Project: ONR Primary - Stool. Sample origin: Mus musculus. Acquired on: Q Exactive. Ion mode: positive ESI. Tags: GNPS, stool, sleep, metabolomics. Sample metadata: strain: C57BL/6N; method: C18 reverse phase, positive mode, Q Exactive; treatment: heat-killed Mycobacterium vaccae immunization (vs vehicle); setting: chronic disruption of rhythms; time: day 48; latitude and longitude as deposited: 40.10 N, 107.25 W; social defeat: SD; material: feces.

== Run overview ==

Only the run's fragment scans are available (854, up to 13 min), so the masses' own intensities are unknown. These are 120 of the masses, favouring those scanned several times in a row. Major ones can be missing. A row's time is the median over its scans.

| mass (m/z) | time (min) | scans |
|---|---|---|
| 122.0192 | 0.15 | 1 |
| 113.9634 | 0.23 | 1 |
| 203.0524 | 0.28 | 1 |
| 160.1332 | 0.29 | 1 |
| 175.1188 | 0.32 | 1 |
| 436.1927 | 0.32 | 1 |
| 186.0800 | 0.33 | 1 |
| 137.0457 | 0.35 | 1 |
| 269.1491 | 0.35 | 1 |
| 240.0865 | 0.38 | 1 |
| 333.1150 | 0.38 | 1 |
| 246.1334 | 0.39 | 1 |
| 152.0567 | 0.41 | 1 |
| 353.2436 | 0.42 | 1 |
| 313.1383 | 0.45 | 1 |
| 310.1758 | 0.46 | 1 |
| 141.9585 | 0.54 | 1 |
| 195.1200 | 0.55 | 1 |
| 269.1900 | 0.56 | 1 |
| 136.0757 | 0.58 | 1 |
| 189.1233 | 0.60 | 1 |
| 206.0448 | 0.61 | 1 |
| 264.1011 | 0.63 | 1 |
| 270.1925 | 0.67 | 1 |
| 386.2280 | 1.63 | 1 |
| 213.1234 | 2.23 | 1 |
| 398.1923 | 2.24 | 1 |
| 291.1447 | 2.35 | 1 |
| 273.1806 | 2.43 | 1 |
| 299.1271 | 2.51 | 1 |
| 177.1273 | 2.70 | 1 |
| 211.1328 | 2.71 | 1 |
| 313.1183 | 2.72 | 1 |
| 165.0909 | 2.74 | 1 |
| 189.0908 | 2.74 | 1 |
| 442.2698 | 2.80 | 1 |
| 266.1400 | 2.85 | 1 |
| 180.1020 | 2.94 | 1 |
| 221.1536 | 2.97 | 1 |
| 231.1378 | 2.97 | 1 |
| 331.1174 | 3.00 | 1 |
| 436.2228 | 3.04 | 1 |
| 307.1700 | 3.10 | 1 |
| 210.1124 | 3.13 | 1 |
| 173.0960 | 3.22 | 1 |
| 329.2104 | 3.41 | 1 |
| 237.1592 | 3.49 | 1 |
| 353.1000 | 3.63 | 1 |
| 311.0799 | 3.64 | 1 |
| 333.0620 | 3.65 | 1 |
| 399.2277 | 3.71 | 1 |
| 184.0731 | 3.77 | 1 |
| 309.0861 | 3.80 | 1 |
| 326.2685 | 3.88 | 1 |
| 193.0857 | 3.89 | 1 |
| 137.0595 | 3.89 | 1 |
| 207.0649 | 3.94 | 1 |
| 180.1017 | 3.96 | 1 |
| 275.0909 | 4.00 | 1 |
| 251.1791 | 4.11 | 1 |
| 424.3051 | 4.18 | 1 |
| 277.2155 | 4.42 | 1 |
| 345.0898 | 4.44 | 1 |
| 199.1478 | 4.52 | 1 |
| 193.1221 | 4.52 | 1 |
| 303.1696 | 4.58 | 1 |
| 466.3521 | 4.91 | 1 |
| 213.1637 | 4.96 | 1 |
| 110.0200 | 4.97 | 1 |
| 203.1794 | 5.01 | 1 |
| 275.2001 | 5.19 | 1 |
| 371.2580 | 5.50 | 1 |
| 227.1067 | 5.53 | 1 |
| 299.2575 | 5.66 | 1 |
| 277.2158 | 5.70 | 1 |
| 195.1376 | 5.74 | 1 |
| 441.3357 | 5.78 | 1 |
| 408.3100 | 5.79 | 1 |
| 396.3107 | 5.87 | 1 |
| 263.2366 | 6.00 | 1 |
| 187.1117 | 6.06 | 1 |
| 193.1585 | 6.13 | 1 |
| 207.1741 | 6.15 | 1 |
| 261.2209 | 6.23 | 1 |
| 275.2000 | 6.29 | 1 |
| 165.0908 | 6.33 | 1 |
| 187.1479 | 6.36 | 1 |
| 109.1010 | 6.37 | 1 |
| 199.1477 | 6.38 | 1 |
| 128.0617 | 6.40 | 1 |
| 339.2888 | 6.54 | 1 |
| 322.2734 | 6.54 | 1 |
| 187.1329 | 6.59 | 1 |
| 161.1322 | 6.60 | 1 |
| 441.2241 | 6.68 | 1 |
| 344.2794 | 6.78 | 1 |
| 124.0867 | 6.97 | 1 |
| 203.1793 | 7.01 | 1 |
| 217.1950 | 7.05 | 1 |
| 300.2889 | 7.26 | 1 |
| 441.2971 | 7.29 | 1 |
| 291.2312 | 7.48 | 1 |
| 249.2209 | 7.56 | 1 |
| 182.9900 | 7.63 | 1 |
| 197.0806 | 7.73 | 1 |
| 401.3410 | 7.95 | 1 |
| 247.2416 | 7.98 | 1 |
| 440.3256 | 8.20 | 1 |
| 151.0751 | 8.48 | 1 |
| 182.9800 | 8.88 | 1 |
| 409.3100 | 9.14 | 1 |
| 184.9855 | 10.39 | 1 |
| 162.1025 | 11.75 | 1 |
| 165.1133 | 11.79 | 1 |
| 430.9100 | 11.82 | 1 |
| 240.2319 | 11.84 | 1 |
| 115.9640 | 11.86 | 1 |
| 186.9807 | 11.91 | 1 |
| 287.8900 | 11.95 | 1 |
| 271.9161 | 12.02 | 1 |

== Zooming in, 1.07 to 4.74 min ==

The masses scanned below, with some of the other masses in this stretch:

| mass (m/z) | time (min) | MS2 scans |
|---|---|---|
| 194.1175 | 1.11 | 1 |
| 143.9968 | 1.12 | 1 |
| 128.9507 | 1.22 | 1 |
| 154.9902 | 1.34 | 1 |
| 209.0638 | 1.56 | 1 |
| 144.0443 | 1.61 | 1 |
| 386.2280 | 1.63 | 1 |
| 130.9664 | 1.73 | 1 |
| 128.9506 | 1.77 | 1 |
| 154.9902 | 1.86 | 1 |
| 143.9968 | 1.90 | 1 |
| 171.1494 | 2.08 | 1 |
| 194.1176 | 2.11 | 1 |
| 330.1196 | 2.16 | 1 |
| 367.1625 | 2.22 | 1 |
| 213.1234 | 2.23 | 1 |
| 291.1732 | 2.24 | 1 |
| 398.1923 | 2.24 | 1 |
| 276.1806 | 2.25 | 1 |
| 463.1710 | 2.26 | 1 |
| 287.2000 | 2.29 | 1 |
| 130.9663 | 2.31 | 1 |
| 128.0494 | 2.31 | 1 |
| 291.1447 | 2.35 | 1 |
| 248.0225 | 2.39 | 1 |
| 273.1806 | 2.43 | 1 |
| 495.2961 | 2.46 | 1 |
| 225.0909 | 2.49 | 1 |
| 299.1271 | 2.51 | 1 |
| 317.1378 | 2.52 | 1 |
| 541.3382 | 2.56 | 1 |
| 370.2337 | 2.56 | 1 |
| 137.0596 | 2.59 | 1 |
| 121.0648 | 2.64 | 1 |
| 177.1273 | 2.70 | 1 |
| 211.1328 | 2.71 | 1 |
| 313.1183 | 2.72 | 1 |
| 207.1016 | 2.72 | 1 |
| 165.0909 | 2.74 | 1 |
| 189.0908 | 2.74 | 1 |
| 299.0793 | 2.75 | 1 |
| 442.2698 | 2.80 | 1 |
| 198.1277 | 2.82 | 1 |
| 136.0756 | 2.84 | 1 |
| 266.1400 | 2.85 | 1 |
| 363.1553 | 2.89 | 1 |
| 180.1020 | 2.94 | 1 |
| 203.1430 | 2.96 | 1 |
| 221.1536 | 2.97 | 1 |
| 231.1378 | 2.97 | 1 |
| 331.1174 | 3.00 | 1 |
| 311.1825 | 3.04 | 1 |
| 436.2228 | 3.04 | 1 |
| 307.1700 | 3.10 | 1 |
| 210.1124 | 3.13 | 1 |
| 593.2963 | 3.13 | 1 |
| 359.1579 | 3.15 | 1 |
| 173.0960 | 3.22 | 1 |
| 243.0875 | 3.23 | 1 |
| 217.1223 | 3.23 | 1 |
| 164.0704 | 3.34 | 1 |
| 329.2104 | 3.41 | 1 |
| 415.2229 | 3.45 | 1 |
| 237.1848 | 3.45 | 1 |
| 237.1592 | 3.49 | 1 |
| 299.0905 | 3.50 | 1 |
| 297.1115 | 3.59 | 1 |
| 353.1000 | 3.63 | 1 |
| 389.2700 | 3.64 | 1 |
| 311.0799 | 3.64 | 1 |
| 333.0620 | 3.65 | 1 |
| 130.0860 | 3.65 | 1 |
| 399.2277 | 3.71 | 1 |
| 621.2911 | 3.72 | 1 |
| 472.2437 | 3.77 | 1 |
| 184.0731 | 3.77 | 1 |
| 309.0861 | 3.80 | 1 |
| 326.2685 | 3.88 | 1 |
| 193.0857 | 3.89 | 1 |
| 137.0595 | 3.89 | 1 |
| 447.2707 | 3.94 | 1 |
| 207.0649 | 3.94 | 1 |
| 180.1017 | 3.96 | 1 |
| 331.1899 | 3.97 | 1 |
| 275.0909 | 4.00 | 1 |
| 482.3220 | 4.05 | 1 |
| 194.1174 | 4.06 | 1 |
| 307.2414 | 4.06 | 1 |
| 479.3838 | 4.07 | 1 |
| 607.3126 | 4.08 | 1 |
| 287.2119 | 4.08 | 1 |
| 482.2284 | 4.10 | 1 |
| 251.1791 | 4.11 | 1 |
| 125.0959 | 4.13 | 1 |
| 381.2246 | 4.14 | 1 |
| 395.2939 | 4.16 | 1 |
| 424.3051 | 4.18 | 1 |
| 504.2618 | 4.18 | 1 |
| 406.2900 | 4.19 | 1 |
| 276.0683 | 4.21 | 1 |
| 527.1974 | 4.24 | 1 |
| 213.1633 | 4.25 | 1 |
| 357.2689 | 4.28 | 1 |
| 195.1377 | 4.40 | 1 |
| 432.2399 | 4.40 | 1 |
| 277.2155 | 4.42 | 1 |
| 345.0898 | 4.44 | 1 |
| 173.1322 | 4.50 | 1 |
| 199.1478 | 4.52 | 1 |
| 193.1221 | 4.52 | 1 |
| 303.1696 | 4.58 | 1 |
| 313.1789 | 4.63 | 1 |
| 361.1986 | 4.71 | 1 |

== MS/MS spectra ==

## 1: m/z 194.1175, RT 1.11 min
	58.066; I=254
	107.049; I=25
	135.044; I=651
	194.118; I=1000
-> Assigned ions: 135.044 C8H7O2+, 58.066 C3H8N+. Tentatively (4-carboxyphenyl)methyl-trimethylazanium, C[N+](C)(C)Cc1ccc(C(=O)O)cc1 (C11H16NO2, [M]+). (p = 0.58).
Candidates for C11H16NO2 [M]+, with the chance of each: (4-carboxyphenyl)methyl-trimethylazanium, C[N+](C)(C)Cc1ccc(C(=O)O)cc1 58% | (3-carboxyphenyl)methyl-trimethylazanium, C[N+](C)(C)Cc1cccc(C(=O)O)c1 6% | not listed 36%

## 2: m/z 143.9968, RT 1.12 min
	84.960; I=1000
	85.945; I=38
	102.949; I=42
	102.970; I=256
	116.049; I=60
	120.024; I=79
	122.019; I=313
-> Likely inorganic or metal-containing ion. A better scan would help confirm this. (p = 0.78)

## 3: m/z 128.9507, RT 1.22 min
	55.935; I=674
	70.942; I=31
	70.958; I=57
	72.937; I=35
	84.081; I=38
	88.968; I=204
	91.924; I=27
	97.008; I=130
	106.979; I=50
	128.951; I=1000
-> Likely inorganic or metal-containing ion. (p = 0.80)

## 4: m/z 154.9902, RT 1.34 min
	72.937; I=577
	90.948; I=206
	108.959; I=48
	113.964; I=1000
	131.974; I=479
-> Likely inorganic or metal-containing ion. (p = 0.80)

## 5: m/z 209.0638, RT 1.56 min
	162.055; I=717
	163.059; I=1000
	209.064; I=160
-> Ion formula C10H10NO4+; adduct and structure open. What was isolated is the M+1 isotope of that ion.

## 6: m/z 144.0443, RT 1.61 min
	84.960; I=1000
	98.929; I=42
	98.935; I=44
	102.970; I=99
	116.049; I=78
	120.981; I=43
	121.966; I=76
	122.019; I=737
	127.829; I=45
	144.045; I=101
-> Best ion formula, uncertain: C9H6NO+. A better scan would help confirm this.

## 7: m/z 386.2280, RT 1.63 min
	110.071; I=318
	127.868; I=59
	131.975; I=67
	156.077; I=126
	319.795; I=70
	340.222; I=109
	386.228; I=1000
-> Fragments: 156.077 C6H10N3O2+, 110.071 C5H8N3+. Best ion formula, uncertain: C18H32N3O6+. (p = 0.62)

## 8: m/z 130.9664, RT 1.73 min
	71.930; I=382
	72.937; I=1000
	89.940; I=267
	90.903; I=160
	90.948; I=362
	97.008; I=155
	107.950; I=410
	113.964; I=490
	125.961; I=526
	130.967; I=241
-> Likely inorganic or metal-containing ion. (p = 0.80)

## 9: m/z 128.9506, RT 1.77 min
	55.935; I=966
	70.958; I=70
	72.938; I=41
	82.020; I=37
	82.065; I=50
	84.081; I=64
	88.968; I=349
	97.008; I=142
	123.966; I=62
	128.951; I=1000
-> Likely inorganic or metal-containing ion. (p = 0.80)

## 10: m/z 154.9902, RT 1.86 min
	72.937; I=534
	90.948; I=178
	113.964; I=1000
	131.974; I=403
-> Likely inorganic or metal-containing ion. (p = 0.80)

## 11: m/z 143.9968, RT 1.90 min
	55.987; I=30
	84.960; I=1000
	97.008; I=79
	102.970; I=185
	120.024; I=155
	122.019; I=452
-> Likely inorganic or metal-containing ion. A better scan would help confirm this. (p = 0.78)

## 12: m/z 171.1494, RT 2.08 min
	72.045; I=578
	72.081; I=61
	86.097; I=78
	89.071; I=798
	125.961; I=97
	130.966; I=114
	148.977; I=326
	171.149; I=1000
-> Assigned ions: 89.071 C3H9N2O+, 72.045 C3H6NO+. Tentatively 3-Cyclohexyl-1,1-dimethylurea, CN(C)C(=O)NC1CCCCC1 or a related isomer (C9H18N2O, [M+H]+). (p = 0.62).
Candidates for C9H18N2O [M+H]+, with the chance of each: 3-Cyclohexyl-1,1-dimethylurea, CN(C)C(=O)NC1CCCCC1 45% | not listed 55%

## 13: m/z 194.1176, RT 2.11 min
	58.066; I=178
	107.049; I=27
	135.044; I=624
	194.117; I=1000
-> Tentatively (4-carboxyphenyl)methyl-trimethylazanium, C[N+](C)(C)Cc1ccc(C(=O)O)cc1 (C11H16NO2, [M]+). (p = 0.58).
Candidates for C11H16NO2 [M]+, with the chance of each: (4-carboxyphenyl)methyl-trimethylazanium, C[N+](C)(C)Cc1ccc(C(=O)O)cc1 58% | (3-carboxyphenyl)methyl-trimethylazanium, C[N+](C)(C)Cc1cccc(C(=O)O)c1 6% | not listed 36%

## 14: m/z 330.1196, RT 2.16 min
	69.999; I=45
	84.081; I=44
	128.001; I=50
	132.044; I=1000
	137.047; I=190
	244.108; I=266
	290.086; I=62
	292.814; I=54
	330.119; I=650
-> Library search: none. No confident formula.

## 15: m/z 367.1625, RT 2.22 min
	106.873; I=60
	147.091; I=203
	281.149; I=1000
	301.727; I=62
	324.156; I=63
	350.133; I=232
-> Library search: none. Tentative formulas, best first: C19H24N2NaO4+, score 0.47. Low-mass fragments fit 147.091 C9H11N2+.

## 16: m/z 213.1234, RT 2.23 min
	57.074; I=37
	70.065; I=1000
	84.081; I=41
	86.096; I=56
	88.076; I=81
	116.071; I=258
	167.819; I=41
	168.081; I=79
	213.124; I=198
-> Fragment formulas: 116.071 C5H10NO2+, 88.076 C4H10NO+, 86.096 C5H12N+, 84.081 C5H10N+, 70.065 C4H8N+. Tentatively Pro-Pro, O=C(O)C1CCCN1C(=O)C1CCCN1 or a related isomer (C10H16N2O3, [M+H]+). (p = 0.60) Class: Carboxylic acids and derivatives.

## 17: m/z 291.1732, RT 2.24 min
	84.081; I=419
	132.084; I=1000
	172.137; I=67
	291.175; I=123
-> Best ion formula, uncertain: C13H27N2O3S+. A better scan would help confirm this. (p = 0.73)

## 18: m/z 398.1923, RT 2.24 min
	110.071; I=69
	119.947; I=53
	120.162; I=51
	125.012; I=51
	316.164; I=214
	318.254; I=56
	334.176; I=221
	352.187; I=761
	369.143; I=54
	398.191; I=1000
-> Fragments: 352.187 C17H26N3O5+, 334.176 C17H24N3O4+, 110.071 C5H8N3+. Best ion formula, uncertain: C18H28N3O7+. (p = 0.64)

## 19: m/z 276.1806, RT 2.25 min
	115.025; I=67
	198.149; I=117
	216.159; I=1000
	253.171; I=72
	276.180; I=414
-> Fragment formulas: 216.159 C11H22NO3+, 198.149 C11H20NO2+. Likely formula C13H25NO5 ([M+H]+, ion C13H26NO5+). (p = 0.75)

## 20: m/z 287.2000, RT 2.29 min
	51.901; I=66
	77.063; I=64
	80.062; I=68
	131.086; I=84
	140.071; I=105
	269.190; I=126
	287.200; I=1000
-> Peaks explained: 269.190 C19H25O+, 131.086 C10H11+. Best ion formula, uncertain: C19H27O2+. (p = 0.83).
Candidates for C19H26O2 [M+H]+, with the chance of each: CCCCC1=C2C3=C(C)C(=O)CC3CC2(O)C2CCCC12 11% | CC12CCC3C(=CCC4CC(=O)CCC43C)C1CCC2=O 5% | androst-5-ene-3,17-dione, CC12CCC3C(CC=C4CC(=O)CCC43C)C1CCC2=O 4% | not listed 80%

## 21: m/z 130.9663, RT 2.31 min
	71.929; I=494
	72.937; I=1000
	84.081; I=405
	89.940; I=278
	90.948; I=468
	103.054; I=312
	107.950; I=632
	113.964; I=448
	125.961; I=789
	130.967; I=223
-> Reads as iron adduct ion (FeC2H5NO2+). (p = 0.97)

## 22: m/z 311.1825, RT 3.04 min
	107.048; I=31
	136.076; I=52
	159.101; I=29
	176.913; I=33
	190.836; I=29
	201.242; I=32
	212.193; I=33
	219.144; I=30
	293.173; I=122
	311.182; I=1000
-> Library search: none. No confident formula. Mass differences fit H2O to 293.173. Low-mass fragments fit 136.076 C8H10NO+. Commonly read as 136.076 (tyrosine immonium), though other structures fit.

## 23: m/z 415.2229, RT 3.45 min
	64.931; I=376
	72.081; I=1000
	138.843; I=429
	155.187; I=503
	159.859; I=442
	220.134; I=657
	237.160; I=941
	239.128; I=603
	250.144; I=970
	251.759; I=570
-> Peaks explained: 250.144 C14H20NO3+, 237.160 C13H21N2O2+, 220.134 C13H18NO2+, 72.081 C4H10N+. Best ion formula, uncertain: C23H31N2O5+. (p = 0.50)

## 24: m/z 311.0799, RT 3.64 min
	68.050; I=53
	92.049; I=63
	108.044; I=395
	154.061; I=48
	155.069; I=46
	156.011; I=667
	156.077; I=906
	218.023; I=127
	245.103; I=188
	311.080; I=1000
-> Assigned ions: 156.077 C6H10N3O2+, 156.011 C6H6NO2S+, 108.044 C6H6NO+. Level 2: Sulfadimethoxine | C12H14N4O4S | [M+H]+ | c1(OC)nc(NS(=O)(=O)c2ccc(N)cc2)cc(OC)n1

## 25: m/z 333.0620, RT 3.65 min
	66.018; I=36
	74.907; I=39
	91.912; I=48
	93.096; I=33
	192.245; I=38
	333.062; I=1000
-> Appears at about the same time as scan 24, and together they fit one molecule, C12H14N4O4S, as [M+H]+ there and [M+Na]+ here. That would make the ion C12H14N4NaO4S+.

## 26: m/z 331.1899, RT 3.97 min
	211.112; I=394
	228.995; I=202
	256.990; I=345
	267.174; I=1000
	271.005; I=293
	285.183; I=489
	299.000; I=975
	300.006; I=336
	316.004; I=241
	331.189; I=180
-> Ion formula C20H27O4+; adduct and structure open. A better scan would help confirm this. Much of the strong signal is not assigned to this ion.

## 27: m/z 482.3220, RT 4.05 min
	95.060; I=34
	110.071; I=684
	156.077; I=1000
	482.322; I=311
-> Best ion formula, uncertain: C25H44N3O6+. A better scan would help confirm this. (p = 0.86)

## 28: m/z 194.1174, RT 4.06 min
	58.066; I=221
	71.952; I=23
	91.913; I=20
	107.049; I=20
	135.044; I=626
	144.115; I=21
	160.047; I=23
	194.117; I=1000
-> Peaks explained: 135.044 C8H7O2+, 58.066 C3H8N+. Tentatively (4-carboxyphenyl)methyl-trimethylazanium, C[N+](C)(C)Cc1ccc(C(=O)O)cc1 (C11H16NO2, [M]+). (p = 0.57).
Candidates for C11H16NO2 [M]+, with the chance of each: (4-carboxyphenyl)methyl-trimethylazanium, C[N+](C)(C)Cc1ccc(C(=O)O)cc1 57% | (3-carboxyphenyl)methyl-trimethylazanium, C[N+](C)(C)Cc1cccc(C(=O)O)c1 6% | not listed 37%

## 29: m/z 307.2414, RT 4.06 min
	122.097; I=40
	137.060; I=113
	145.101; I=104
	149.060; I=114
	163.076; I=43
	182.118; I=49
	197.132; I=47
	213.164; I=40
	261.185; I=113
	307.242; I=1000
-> Best ion formula, uncertain: C23H31+. Possibly formed in the source.

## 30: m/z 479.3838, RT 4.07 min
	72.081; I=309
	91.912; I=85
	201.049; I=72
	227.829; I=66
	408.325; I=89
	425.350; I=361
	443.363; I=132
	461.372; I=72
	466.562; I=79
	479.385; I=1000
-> Peaks explained: 443.363 C28H47N2O2+, 408.325 C28H42NO+, 72.081 C4H10N+. [M+H]+ of C28H50N2O4; probably Putrescine-CA, CC(CCC(=O)NCCCCN)C1CCC2C3C(O)CC4CC(O)CCC4(C)C3CC(O)C12C or a near isomer. (p = 0.84).
Candidates for C28H50N2O4 [M+H]+, with the chance of each: Putrescine-CA, CC(CCC(=O)NCCCCN)C1CCC2C3C(O)CC4CC(O)CCC4(C)C3CC(O)C12C 22% | CC(CCC(=O)NCCCCN)C1C(O)CC2C3C(O)CC4CC(O)CCC4(C)C3CCC21C (in silico) 6% | not listed 72%

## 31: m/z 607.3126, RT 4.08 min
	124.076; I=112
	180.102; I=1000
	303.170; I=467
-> Fragment formulas: 303.170 C17H23N2O3+, 180.102 C10H14NO2+, 124.076 C7H10NO+. Best ion formula, uncertain: C33H43N4O7+. (p = 0.72)

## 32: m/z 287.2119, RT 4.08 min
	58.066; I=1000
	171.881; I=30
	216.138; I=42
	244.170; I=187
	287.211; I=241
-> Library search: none. Tentative formulas, best first: C18H27N2O+, score 0.79. If right, neutral C18H26N2O, [M+H]+. If C18H27N2O+: assigned product ions: 244.170 C16H22NO+, 216.138 C14H18NO+, 58.066 C3H8N+.

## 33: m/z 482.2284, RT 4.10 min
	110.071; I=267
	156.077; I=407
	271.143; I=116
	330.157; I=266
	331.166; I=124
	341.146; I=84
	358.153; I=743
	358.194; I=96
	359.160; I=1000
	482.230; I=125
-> Likely formula C26H31N3O6 ([M+H]+, ion C26H32N3O6+). A better scan would help confirm this. (p = 0.72)

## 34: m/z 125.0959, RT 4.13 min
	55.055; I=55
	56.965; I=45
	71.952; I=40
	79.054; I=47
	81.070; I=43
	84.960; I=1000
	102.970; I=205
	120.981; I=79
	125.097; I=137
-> Assigned ions: 81.070 C6H9+, 79.054 C6H7+, 55.055 C4H7+. Best ion formula, uncertain: C8H13O+. Possibly formed in the source. Much of the strong signal is not assigned to this ion.

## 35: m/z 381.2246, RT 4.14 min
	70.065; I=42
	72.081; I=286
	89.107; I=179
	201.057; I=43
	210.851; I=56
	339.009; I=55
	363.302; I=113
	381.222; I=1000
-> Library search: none. No confident formula. Low-mass fragments fit 89.107 C4H13N2+, 72.081 C4H10N+, 70.065 C4H8N+.

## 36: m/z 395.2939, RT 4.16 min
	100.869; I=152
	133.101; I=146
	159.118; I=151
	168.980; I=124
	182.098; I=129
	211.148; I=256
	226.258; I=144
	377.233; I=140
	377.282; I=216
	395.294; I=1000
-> Assigned product ions: 211.148 C16H19+, 159.118 C12H15+, 133.101 C10H13+. Best ion formula, uncertain: C27H39O2+.

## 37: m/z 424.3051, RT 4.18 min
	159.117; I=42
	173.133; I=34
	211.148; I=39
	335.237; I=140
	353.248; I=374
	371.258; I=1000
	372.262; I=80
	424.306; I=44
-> Assigned ions: 371.258 C24H35O3+, 353.248 C24H33O2+, 335.237 C24H31O+, 159.117 C12H15+. [M+NH4]+ of C24H38O5; probably 3-Dehydrocholic acid, CC(CCC(=O)O)C1CCC2C3C(O)CC4CC(=O)CCC4(C)C3CC(O)C12C or a near isomer. (p = 0.88).
Candidates for C24H38O5 [M+NH4]+, with the chance of each: 3-Dehydrocholic acid, CC(CCC(=O)O)C1CCC2C3C(O)CC4CC(=O)CCC4(C)C3CC(O)C12C 39% | not listed 61%

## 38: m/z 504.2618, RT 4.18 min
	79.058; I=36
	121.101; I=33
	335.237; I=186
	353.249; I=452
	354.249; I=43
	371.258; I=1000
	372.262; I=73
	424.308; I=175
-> Ion formula C24H42NO8S+; adduct and structure open. A better scan would help confirm this.

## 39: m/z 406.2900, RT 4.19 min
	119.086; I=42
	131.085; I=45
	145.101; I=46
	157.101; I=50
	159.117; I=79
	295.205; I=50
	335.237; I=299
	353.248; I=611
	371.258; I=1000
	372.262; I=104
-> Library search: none. No confident formula. Low-mass fragments fit 159.117 C12H15+, 157.101 C12H13+.

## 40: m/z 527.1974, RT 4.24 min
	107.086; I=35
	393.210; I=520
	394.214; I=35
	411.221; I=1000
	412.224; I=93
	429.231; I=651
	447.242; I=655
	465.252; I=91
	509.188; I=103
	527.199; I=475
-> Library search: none. No confident formula. Mass differences fit H2O to 509.188, SO3 to 447.242.

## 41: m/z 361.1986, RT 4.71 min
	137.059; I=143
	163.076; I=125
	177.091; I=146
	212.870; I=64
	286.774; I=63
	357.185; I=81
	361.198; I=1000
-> Best ion formula, uncertain: C19H30NaO5+. (p = 0.66)

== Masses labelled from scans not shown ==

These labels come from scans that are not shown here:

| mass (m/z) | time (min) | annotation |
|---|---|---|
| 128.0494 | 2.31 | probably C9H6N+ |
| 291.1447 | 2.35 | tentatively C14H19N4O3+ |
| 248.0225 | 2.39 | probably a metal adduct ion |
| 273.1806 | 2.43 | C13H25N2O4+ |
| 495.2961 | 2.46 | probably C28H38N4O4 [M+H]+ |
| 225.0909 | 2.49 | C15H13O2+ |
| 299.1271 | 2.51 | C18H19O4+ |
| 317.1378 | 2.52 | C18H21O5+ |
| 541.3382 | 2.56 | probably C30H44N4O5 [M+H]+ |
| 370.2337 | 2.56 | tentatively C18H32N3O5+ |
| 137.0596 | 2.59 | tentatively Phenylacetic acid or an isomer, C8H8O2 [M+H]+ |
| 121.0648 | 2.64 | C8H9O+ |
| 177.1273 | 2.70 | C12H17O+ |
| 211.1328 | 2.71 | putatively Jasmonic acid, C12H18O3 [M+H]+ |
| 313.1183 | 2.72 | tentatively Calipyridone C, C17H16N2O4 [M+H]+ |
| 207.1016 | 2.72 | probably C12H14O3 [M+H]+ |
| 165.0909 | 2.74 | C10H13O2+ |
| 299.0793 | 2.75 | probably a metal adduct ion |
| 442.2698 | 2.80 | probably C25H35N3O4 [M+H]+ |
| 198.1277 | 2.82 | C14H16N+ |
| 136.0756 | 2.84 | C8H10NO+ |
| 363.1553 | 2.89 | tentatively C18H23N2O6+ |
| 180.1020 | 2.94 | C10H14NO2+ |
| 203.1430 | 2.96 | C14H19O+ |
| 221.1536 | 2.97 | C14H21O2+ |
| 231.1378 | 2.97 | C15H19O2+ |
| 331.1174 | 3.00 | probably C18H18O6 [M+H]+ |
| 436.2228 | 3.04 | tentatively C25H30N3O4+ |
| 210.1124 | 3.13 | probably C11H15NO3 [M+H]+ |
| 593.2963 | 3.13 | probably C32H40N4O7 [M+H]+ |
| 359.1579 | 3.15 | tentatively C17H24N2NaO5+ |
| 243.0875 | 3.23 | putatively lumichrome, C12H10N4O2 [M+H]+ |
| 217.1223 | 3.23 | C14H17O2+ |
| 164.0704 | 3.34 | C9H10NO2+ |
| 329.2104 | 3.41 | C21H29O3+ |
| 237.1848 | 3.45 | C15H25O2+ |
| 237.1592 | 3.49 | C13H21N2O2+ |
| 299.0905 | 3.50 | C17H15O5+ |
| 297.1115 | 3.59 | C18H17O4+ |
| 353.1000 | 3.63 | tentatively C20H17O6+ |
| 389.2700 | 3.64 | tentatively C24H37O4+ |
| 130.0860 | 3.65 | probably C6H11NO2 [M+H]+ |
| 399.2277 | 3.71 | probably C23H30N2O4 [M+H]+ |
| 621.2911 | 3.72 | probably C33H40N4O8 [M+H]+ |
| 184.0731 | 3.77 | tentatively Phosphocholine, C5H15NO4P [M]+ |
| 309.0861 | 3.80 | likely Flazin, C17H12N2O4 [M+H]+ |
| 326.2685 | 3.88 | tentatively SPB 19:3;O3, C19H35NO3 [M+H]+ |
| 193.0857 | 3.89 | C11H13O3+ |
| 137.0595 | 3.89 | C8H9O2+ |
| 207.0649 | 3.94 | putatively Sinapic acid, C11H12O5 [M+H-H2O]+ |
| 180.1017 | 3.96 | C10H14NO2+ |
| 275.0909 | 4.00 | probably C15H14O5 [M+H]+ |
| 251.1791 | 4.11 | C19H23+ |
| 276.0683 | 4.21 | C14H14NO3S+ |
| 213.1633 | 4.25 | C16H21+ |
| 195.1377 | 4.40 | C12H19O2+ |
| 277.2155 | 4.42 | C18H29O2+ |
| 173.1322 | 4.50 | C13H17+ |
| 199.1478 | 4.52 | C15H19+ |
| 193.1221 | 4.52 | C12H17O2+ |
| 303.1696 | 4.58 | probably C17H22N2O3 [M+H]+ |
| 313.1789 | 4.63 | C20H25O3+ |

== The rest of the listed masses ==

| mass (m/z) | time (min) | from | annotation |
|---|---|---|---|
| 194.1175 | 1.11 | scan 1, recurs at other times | tentatively (4-carboxyphenyl)methyl-trimethylazanium, C11H16NO2 [M]+, usually a lab contaminant (perhaps background, or a peak's tail) |
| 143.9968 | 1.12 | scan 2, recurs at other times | probably an inorganic or metal-containing ion (perhaps background, or a peak's tail) |
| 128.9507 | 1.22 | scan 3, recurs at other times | probably an inorganic or metal-containing ion (perhaps background, or a peak's tail) |
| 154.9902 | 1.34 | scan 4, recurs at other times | probably an inorganic or metal-containing ion (perhaps background, or a peak's tail) |
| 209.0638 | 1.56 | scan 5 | perhaps an isotope peak of C10H10NO4+ |
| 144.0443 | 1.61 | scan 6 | tentatively C9H6NO+ |
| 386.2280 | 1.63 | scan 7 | tentatively C18H32N3O6+ |
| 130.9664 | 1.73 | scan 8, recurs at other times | probably an inorganic or metal-containing ion (perhaps background, or a peak's tail) |
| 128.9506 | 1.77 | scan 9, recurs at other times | probably an inorganic or metal-containing ion (perhaps background, or a peak's tail) |
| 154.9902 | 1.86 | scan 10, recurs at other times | probably an inorganic or metal-containing ion (perhaps background, or a peak's tail) |
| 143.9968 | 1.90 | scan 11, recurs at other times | probably an inorganic or metal-containing ion (perhaps background, or a peak's tail) |
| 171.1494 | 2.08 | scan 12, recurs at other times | tentatively 3-Cyclohexyl-1,1-dimethylurea or an isomer, C9H18N2O [M+H]+ (perhaps background, or a peak's tail) |
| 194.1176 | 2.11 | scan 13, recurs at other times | tentatively (4-carboxyphenyl)methyl-trimethylazanium, C11H16NO2 [M]+, usually a lab contaminant (perhaps background, or a peak's tail) |
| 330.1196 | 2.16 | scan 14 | unknown |
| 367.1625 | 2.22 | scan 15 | unknown |
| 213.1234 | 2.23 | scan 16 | tentatively Pro-Pro or an isomer, C10H16N2O3 [M+H]+ |
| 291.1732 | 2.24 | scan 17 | tentatively C13H27N2O3S+ |
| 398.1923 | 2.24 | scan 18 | tentatively C18H28N3O7+ |
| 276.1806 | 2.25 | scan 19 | probably C13H25NO5 [M+H]+ |
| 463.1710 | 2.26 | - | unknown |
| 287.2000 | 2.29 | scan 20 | tentatively C19H27O2+ |
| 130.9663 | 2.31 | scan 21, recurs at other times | probably an iron adduct ion (perhaps background, or a peak's tail) |
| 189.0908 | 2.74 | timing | probably [M+H-H2O]+ of the molecule that gives 207.1016 (C12H14O3) |
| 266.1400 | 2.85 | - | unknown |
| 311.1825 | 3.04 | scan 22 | unknown |
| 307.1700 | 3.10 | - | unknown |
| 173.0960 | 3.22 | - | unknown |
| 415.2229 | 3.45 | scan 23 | tentatively C23H31N2O5+ |
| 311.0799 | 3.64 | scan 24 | putatively Sulfadimethoxine, C12H14N4O4S [M+H]+, often an added standard |
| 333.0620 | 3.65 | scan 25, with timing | probably [M+Na]+ of the molecule that gives 311.0799 (putatively Sulfadimethoxine), often an added standard |
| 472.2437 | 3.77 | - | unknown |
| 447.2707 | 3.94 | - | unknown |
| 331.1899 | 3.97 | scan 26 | probably C20H27O4+ (the spectrum may be mixed) |
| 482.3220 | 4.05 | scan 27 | tentatively C25H44N3O6+ |
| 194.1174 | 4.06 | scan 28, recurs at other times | tentatively (4-carboxyphenyl)methyl-trimethylazanium, C11H16NO2 [M]+, usually a lab contaminant (perhaps background, or a peak's tail) |
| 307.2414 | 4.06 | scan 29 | tentatively C23H31+ |
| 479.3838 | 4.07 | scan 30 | likely Putrescine-CA or an isomer, C28H50N2O4 [M+H]+ |
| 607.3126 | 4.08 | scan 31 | tentatively C33H43N4O7+ |
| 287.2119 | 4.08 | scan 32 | unknown |
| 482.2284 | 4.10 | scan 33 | probably C26H31N3O6 [M+H]+ |
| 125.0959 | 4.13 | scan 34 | tentatively C8H13O+ (the spectrum may be mixed) |
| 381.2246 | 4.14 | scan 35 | unknown |
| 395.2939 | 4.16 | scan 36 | tentatively C27H39O2+ |
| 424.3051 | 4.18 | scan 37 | likely 3-Dehydrocholic acid or an isomer, C24H38O5 [M+NH4]+ |
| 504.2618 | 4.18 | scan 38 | probably C24H42NO8S+ |
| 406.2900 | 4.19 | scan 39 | unknown |
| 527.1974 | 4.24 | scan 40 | unknown |
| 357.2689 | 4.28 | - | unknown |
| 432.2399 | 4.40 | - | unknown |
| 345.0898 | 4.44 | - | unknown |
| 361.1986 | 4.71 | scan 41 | tentatively C19H30NaO5+ |

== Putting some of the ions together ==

- At 2.72 min, 2 masses probably come from one molecule, C12H14O3: 207.1016 [M+H]+ and 189.0908 [M+H-H2O]+.
- At 3.64 min, 2 masses probably come from one molecule, putatively Sulfadimethoxine (C12H14N4O4S), often an added standard: 311.0799 [M+H]+ and 333.0620 [M+Na]+.